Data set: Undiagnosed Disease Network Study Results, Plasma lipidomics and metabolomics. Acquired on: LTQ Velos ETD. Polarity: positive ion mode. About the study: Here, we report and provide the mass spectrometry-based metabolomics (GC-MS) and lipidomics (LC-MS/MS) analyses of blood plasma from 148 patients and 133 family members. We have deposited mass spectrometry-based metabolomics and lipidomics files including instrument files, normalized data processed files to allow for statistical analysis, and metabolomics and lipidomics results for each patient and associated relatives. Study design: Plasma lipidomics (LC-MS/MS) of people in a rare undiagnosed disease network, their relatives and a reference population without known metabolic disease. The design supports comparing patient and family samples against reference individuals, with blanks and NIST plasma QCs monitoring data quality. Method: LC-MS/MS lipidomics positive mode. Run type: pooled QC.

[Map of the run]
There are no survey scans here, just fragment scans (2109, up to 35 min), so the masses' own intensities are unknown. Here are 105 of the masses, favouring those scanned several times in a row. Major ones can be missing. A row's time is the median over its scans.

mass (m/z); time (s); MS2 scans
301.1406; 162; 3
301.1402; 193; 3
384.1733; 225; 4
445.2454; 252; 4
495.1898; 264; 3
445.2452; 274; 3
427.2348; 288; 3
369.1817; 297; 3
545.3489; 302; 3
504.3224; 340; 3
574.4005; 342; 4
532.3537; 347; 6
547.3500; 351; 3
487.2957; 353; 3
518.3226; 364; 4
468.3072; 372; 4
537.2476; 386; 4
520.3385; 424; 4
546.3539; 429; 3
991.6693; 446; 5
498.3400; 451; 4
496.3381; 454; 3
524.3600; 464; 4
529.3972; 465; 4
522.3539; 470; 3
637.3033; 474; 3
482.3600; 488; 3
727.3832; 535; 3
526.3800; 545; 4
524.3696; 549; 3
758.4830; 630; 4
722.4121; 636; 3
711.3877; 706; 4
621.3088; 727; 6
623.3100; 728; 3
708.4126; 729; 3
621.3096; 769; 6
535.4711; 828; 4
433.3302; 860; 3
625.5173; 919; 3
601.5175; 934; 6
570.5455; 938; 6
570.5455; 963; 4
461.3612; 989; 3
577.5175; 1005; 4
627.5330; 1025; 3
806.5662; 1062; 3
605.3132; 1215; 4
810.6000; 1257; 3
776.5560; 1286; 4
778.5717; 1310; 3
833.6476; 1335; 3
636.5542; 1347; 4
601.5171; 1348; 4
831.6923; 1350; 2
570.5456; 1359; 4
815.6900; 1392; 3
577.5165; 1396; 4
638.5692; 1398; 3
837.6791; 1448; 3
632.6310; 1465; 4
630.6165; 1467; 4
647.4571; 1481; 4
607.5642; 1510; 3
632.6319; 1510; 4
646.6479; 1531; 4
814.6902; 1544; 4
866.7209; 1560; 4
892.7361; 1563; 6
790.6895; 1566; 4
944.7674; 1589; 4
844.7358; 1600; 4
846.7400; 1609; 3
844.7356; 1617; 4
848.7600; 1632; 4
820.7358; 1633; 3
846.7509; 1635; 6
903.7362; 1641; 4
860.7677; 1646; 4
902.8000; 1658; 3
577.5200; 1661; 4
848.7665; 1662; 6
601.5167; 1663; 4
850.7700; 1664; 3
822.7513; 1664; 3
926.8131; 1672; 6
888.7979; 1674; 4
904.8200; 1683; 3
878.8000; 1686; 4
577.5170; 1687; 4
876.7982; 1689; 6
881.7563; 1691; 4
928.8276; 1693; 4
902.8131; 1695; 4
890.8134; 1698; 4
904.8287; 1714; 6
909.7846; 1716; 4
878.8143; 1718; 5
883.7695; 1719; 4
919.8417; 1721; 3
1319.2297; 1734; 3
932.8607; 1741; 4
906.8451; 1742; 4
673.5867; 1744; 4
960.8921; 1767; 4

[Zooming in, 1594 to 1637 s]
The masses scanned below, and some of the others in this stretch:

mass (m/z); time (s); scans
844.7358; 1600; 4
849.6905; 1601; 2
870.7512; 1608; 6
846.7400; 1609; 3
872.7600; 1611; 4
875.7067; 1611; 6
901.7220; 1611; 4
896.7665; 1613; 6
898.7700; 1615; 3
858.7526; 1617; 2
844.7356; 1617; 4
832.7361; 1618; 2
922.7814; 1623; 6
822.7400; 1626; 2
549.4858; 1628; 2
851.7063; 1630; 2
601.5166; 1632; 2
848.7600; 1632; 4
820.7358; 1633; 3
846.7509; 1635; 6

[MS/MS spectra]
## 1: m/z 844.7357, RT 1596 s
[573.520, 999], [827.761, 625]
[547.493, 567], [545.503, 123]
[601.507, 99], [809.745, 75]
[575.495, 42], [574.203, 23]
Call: Best ion formula, uncertain: C53H98NO6+.

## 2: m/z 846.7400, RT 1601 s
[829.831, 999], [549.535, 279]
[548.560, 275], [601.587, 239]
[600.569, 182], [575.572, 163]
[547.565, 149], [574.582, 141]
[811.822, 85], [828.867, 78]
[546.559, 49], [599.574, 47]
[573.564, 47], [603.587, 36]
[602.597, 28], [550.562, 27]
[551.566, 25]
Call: Best ion formula, uncertain: C53H98NO6+. The selected precursor is its M+2 isotope peak.

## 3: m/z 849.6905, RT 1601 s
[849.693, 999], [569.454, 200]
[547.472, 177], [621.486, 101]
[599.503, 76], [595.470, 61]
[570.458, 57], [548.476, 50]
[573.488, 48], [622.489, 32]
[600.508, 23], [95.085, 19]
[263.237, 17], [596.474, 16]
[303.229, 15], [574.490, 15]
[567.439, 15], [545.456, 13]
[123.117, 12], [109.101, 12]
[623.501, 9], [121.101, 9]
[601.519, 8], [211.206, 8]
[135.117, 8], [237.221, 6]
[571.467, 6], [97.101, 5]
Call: Best ion formula, uncertain: C53H94NaO6+.

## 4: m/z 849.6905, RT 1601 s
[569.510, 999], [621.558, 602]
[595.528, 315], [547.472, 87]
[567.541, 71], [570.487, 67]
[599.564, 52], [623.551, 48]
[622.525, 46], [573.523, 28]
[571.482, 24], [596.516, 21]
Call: Ion formula C53H94NaO6+; adduct and structure open. This scan alone may not settle the call.

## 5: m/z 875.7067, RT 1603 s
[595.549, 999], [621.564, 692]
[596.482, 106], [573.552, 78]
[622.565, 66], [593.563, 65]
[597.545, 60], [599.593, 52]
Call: Ion formula C55H96NaO6+; adduct and structure open. This scan alone may not settle the call.

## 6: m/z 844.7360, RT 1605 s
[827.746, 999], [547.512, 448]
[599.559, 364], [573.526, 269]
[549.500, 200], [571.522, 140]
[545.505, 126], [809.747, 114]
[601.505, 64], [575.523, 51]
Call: Ion formula C53H98NO6+; adduct and structure open. This scan alone may not settle the call.

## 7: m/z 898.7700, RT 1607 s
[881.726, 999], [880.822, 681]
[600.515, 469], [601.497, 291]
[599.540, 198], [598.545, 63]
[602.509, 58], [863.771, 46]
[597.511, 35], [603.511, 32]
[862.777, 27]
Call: Best ion formula, uncertain: C57H102NO6+. The selected precursor is its M+2 isotope peak.

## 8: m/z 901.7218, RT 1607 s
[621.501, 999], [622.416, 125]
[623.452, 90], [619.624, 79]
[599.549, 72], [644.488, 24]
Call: Ion formula C57H98NaO6+; adduct and structure open. This scan alone may not settle the call.

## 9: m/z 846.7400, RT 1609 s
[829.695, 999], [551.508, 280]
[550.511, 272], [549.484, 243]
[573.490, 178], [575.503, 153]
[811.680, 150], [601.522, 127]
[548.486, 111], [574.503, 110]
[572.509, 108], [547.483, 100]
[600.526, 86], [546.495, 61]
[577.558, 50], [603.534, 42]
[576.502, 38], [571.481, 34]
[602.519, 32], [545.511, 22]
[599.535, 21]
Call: Best ion formula, uncertain: C53H98NO6+. The selected precursor is its M+2 isotope peak.

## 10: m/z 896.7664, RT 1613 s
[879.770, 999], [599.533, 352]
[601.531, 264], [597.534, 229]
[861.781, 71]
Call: Best ion formula, uncertain: C57H102NO6+.

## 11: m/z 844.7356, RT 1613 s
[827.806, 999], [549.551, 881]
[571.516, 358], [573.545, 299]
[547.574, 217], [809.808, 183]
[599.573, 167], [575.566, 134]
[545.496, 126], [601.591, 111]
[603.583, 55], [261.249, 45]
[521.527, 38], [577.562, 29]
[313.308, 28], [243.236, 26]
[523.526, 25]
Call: Ion formula C53H98NO6+; adduct and structure open. This scan alone may not settle the call.

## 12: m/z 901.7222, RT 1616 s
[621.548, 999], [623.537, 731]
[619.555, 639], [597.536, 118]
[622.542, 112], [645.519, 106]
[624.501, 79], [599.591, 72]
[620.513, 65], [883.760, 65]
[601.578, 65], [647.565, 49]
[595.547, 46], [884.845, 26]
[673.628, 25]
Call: Ion formula C57H98NaO6+; adduct and structure open. This scan alone may not settle the call.

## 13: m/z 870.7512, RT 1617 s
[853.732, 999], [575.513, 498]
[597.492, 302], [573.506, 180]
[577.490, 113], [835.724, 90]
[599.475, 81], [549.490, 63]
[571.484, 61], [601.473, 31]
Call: Best ion formula, uncertain: C55H100NO6+.

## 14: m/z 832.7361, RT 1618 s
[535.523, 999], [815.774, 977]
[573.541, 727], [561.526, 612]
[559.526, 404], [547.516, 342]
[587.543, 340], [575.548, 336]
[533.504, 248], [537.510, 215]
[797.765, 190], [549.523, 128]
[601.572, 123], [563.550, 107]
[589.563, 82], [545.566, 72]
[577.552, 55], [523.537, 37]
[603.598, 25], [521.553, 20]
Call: Best ion formula, uncertain: C52H98NO6+.

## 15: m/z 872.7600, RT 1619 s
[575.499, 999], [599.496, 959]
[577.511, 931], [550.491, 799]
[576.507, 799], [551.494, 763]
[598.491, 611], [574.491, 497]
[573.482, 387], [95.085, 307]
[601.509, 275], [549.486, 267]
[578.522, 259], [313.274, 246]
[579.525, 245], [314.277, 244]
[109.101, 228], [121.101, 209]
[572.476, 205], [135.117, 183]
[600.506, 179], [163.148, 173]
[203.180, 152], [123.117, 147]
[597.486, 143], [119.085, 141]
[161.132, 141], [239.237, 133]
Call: Ion formula C55H100NO6+; adduct and structure open. The selected precursor is its M+2 isotope peak.

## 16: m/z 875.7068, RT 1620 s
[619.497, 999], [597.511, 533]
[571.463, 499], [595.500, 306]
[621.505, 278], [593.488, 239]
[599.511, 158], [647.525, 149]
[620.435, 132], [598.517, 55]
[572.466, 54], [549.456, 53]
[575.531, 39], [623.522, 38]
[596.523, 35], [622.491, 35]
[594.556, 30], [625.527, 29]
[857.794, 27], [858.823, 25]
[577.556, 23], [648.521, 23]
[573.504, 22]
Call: Ion formula C55H96NaO6+; adduct and structure open. This scan alone may not settle the call.

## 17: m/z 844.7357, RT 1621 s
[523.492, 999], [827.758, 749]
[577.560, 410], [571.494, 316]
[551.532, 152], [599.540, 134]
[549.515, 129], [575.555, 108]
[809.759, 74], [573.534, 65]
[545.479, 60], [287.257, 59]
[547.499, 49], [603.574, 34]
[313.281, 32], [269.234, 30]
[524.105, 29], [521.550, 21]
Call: Best ion formula, uncertain: C53H98NO6+.

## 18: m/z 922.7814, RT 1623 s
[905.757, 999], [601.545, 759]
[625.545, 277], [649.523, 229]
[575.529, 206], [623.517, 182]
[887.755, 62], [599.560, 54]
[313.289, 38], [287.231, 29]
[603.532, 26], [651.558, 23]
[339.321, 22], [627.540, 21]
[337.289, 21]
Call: Losses from the precursor: NH3 to 905.757. Likely formula C59H100O6 ([M+NH4]+, ion C59H104NO6+).

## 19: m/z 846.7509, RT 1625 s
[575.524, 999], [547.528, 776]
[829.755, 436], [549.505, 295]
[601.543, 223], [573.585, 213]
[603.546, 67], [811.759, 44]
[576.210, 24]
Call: Best ion formula, uncertain: C53H100NO6+. This scan alone may not settle the call.

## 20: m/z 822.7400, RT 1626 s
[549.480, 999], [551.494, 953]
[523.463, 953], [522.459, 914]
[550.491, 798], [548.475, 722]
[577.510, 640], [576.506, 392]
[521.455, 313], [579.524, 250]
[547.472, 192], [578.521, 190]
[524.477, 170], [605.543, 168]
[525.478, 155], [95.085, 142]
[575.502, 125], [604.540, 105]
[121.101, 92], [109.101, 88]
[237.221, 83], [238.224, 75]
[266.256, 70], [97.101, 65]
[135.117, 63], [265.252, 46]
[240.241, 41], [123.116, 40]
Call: Small ions: 135.117 C10H15+, 121.101 C9H13+, 109.101 C8H13+, 97.101 C7H13+, 95.085 C7H11+.

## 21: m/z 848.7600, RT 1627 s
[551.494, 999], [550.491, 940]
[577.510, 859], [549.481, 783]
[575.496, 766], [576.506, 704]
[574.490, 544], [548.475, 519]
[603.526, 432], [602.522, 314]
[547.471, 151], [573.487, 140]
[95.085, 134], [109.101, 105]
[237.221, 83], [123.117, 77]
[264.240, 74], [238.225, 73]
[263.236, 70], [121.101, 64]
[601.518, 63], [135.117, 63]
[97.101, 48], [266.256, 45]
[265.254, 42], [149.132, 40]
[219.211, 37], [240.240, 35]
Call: Best ion formula, uncertain: C53H100NO6+. The selected precursor is its M+2 isotope peak.

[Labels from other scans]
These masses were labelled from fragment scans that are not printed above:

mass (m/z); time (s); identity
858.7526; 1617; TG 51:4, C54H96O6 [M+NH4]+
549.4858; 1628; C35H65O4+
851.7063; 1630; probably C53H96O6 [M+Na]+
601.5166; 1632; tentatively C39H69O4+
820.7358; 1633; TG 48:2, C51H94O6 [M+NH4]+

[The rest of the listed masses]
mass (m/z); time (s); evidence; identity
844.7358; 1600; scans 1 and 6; tentatively C53H98NO6+
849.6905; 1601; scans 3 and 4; tentatively C53H94NaO6+
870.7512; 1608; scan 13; tentatively C55H100NO6+
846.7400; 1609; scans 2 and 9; perhaps an isotope peak of C53H98NO6+
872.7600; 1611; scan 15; perhaps an isotope peak of C55H100NO6+
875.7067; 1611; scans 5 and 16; probably C55H96NaO6+
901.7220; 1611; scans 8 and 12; probably C57H98NaO6+
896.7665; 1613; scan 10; tentatively C57H102NO6+
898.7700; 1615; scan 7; perhaps an isotope peak of C57H102NO6+
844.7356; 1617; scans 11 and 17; probably C53H98NO6+
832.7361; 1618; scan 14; tentatively C52H98NO6+
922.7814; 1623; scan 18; probably C59H100O6 [M+NH4]+
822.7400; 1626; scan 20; unlabelled
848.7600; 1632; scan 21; perhaps an isotope peak of C53H100NO6+
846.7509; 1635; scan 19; tentatively C53H100NO6+